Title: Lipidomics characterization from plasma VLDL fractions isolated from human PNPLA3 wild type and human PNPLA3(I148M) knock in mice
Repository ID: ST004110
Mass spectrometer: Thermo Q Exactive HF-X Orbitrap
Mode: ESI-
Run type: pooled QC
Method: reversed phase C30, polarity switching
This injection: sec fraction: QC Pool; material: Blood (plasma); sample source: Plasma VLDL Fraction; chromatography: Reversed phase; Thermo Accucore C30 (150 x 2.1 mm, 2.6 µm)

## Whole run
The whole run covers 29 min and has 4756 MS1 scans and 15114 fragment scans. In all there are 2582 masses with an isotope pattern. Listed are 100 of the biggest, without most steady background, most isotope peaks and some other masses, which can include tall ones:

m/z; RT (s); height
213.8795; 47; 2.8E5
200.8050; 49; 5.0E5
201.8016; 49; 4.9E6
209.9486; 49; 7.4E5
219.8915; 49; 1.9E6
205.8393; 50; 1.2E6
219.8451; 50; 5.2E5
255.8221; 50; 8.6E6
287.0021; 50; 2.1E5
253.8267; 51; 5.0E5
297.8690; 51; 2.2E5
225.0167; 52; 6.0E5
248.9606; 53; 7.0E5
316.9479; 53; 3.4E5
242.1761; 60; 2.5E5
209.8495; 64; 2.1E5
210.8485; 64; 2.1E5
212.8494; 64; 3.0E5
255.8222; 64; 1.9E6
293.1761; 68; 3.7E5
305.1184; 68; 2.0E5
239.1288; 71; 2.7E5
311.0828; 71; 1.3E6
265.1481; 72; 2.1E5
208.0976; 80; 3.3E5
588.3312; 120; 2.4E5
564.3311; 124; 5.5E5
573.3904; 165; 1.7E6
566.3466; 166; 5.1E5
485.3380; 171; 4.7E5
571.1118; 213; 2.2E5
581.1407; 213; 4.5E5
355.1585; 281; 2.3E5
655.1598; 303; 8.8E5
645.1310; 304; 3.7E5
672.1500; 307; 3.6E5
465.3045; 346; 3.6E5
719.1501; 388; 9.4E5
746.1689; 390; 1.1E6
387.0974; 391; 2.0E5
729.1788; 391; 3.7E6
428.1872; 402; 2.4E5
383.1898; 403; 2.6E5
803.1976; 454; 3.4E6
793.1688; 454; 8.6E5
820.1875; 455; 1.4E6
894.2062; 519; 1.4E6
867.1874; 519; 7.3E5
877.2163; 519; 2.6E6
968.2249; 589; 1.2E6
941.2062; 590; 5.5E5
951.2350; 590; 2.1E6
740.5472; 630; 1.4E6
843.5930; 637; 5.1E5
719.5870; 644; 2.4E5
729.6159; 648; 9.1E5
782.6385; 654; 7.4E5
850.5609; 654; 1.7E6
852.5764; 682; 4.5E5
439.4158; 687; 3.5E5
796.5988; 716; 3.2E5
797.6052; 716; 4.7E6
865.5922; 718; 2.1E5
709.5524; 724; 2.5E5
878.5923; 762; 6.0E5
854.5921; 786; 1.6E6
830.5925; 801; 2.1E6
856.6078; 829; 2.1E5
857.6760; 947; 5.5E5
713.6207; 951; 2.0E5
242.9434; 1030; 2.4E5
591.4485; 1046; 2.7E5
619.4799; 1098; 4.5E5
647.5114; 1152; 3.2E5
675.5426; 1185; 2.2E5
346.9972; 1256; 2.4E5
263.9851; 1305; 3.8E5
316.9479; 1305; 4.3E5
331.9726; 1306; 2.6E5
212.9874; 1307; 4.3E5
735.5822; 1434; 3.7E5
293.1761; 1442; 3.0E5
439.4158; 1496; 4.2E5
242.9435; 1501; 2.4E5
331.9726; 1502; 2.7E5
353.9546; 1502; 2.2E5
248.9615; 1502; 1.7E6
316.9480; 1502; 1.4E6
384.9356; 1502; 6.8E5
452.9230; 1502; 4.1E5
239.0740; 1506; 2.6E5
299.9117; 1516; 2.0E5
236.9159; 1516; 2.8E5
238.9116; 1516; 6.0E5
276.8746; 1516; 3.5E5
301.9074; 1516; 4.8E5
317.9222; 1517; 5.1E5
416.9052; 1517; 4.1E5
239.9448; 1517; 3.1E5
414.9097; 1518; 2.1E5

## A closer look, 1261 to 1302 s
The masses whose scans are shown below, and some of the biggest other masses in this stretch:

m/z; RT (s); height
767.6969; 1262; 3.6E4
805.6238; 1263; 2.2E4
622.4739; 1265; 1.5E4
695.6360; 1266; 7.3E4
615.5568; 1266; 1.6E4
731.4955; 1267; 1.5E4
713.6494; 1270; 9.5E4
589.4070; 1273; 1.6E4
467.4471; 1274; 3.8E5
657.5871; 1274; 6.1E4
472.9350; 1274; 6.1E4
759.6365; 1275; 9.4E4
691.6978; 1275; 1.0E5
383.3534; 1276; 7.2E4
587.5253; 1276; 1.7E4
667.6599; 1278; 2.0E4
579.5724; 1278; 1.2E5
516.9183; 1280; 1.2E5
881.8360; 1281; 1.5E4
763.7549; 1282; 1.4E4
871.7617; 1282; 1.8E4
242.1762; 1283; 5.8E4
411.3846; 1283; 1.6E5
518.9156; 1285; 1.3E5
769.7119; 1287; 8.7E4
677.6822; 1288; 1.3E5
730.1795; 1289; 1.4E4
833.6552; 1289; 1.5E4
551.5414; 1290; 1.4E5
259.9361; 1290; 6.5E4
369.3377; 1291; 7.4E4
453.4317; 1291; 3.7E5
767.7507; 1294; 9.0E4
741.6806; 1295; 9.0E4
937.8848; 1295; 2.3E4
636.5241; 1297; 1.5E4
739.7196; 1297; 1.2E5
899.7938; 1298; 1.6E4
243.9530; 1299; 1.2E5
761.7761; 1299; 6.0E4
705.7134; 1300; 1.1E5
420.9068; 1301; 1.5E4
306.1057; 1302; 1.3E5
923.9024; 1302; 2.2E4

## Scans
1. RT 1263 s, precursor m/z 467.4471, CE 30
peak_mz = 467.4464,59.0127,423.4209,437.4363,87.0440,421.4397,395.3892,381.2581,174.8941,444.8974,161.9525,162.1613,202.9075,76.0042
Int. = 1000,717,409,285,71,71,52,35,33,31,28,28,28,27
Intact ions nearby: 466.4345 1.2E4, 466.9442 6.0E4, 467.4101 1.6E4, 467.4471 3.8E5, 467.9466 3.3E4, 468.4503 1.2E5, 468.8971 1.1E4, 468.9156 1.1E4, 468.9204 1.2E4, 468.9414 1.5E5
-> The ion is C30H59O3-.

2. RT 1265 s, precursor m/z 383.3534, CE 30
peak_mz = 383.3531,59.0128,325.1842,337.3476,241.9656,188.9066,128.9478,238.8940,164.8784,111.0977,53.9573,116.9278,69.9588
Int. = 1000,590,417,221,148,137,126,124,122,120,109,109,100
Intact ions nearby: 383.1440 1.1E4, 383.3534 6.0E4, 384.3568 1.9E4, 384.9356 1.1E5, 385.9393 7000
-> The ion is C24H47O3-. A better scan would help confirm this.

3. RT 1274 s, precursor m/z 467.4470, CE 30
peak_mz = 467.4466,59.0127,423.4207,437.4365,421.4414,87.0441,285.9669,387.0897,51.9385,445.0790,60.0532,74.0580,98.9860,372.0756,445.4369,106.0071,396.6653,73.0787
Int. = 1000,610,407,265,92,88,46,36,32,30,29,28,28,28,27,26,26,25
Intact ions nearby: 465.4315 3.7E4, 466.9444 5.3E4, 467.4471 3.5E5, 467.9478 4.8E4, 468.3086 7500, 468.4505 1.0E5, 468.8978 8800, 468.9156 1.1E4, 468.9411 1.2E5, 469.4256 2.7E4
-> The ion is C30H59O3-. Estimated probability 0.99.
Peaks: 467.4466 = C30H59O3- precursor; 437.4365 = C29H57O2-; 423.4207 = C28H55O2-; 421.4414 = C29H57O-; 87.0441 = C4H7O2-

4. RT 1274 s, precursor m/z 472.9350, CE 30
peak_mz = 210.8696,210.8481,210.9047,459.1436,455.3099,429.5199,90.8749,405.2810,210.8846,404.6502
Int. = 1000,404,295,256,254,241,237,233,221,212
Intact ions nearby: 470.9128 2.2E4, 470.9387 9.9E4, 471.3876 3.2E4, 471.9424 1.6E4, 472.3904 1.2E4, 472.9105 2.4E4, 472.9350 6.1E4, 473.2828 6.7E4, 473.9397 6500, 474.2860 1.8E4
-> Reads as inorganic or metal-containing ion. Estimated probability 0.65. The spectrum may be mixed.

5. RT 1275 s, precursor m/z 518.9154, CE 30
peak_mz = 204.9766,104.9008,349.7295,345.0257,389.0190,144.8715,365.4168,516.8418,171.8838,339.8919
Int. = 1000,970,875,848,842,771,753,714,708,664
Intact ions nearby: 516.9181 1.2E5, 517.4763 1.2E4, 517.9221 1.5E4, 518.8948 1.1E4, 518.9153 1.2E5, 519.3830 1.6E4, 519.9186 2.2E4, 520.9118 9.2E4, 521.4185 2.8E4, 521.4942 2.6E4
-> Reads as inorganic or metal-containing ion. Estimated probability 0.65.

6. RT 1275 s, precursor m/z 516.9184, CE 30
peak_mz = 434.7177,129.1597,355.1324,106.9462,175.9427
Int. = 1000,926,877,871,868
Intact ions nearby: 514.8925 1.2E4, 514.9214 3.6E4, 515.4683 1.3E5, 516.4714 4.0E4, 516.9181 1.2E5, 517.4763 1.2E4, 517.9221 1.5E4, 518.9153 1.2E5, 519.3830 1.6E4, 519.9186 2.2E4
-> Reads as inorganic or metal-containing ion. Estimated probability 0.65.

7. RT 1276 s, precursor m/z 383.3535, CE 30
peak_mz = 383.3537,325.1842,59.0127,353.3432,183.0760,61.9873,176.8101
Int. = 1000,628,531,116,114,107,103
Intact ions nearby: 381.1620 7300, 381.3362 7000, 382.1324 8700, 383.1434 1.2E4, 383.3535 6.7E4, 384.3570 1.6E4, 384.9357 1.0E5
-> The ion is C24H47O3-.

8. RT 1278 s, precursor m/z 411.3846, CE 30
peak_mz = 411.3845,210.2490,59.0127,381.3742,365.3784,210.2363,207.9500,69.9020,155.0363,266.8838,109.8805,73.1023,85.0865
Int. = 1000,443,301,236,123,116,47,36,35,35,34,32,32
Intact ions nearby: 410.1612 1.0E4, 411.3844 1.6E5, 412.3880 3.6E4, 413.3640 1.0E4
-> Losses from the precursor: CH2O2 to 365.3784.

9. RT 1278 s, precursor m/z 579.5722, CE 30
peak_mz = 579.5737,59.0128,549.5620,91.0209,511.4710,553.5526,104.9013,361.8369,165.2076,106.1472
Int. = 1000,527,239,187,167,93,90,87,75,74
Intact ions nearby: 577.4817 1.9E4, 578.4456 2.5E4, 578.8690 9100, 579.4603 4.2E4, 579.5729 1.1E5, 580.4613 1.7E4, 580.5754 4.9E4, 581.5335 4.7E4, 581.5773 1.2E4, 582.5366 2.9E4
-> Ion formula probably C38H75O3-.

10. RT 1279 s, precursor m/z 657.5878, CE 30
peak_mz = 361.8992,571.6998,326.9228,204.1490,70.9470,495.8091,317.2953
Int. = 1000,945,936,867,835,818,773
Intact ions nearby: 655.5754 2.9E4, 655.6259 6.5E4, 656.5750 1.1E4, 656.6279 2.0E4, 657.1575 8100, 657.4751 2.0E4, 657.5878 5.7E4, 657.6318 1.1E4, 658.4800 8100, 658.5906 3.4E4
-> Reads as inorganic or metal-containing ion. Estimated probability 0.65.

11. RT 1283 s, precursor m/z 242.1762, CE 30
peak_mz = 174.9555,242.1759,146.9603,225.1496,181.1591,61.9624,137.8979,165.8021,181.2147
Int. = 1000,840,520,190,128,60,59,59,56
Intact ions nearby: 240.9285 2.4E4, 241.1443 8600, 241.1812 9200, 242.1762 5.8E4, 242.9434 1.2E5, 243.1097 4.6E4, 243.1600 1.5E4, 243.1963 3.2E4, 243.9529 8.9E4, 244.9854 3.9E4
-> Ion formula probably C13H24NO3-. This spectrum alone may not be enough to confirm it. Much of the strong signal is not assigned to this ion.

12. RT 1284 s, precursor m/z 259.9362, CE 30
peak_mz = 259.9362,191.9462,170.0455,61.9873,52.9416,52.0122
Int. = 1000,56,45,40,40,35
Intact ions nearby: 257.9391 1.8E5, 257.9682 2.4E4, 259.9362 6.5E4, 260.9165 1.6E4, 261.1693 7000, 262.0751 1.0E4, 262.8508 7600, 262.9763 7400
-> Reads as inorganic or metal-containing ion. Estimated probability 0.65.

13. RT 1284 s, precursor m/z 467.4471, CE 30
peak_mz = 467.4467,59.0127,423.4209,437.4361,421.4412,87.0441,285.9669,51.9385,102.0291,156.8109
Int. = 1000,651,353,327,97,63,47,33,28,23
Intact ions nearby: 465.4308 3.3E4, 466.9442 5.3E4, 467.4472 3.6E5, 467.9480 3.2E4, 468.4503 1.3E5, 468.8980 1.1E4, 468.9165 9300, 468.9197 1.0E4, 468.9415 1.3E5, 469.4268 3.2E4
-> The ion is C30H59O3-. Estimated probability 0.99. Class: Fatty Acyls.
Peaks: 467.4467 = C30H59O3- precursor; 437.4361 = C29H57O2-; 423.4209 = C28H55O2-; 421.4412 = C29H57O-; 87.0441 = C4H7O2-

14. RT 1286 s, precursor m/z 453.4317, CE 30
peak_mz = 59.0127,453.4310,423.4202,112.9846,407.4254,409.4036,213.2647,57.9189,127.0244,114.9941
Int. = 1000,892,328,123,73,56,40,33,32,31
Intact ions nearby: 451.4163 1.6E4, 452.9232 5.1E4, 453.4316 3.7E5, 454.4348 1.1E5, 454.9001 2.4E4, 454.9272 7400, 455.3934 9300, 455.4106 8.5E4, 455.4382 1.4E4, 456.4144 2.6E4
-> The ion is C29H57O3-.

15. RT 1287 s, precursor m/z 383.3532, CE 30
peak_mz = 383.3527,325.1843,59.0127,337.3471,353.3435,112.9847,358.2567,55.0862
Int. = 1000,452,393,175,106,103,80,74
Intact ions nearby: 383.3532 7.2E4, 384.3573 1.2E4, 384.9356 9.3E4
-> The ion is C24H47O3-.

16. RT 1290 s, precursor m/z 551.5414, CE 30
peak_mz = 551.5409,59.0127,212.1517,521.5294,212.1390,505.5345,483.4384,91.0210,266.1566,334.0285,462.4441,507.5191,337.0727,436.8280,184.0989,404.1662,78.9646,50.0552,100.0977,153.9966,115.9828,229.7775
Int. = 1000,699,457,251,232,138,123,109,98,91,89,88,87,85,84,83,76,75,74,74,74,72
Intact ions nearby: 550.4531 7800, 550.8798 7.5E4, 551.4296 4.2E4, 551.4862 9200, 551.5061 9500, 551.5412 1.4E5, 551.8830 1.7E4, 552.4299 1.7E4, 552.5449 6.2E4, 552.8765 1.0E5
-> The ion is C36H71O3-. A better scan would help confirm this.

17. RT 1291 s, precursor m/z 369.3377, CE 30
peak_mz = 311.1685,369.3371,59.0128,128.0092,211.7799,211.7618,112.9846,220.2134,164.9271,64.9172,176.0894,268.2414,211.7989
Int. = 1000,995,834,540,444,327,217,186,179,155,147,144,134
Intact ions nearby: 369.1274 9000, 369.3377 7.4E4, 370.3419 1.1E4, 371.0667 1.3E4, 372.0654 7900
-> Ion formula probably C23H45O3-. Much of the strong signal is not assigned to this ion.

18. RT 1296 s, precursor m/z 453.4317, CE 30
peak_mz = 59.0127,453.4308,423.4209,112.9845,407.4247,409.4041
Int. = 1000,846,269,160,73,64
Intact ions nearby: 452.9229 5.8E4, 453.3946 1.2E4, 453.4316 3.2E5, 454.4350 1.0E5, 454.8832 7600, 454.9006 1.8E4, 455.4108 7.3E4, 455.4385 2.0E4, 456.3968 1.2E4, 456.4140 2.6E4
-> The ion is C29H57O3-.

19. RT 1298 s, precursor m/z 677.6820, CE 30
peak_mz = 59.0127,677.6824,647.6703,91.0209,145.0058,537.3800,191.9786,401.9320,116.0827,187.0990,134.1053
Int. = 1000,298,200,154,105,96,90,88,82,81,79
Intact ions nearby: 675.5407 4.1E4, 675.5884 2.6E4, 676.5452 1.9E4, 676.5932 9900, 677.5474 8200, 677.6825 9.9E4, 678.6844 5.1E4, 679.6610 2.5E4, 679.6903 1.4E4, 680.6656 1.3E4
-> Losses from the precursor: CH2O to 647.6703.

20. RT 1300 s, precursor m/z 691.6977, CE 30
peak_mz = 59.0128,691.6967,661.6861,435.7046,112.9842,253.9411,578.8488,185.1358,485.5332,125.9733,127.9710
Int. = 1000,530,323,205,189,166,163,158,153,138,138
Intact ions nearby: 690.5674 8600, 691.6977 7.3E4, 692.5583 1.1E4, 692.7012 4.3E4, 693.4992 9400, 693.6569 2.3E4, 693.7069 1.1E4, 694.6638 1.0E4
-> Reads as inorganic or metal-containing ion. Estimated probability 0.65.

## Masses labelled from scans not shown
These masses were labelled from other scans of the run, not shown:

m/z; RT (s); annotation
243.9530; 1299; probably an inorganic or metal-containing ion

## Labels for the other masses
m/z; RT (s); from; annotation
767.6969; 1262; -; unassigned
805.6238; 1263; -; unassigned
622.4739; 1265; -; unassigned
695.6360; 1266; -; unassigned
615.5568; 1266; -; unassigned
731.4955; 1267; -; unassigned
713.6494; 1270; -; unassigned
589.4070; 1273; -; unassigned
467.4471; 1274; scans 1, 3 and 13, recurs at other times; probably C30H59O3- (perhaps background, or a peak's tail)
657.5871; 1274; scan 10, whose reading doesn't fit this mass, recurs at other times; unassigned (perhaps background, or a peak's tail)
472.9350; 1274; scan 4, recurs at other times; probably an inorganic or metal-containing ion (perhaps background, or a peak's tail)
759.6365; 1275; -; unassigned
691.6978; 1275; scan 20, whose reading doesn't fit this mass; unassigned
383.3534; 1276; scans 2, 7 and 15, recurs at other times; probably C24H47O3- (perhaps background, or a peak's tail)
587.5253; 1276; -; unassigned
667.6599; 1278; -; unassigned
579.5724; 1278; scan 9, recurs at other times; tentatively C38H75O3- (perhaps background, or a peak's tail)
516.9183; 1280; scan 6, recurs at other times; probably an inorganic or metal-containing ion (perhaps background, or a peak's tail)
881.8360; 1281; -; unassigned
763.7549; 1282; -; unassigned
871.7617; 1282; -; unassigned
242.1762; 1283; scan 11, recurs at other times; tentatively C13H24NO3- (the spectrum may be mixed) (perhaps background, or a peak's tail)
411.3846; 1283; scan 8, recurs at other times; unassigned (perhaps background, or a peak's tail)
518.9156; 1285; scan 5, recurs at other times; probably an inorganic or metal-containing ion (perhaps background, or a peak's tail)
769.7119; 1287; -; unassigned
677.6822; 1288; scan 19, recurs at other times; unassigned (perhaps background, or a peak's tail)
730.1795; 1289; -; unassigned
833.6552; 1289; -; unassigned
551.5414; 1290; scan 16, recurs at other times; probably C36H71O3- (perhaps background, or a peak's tail)
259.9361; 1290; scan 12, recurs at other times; probably an inorganic or metal-containing ion (perhaps background, or a peak's tail)
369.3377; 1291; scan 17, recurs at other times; tentatively C23H45O3- (the spectrum may be mixed) (perhaps background, or a peak's tail)
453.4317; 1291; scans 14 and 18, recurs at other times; probably C29H57O3- (perhaps background, or a peak's tail)
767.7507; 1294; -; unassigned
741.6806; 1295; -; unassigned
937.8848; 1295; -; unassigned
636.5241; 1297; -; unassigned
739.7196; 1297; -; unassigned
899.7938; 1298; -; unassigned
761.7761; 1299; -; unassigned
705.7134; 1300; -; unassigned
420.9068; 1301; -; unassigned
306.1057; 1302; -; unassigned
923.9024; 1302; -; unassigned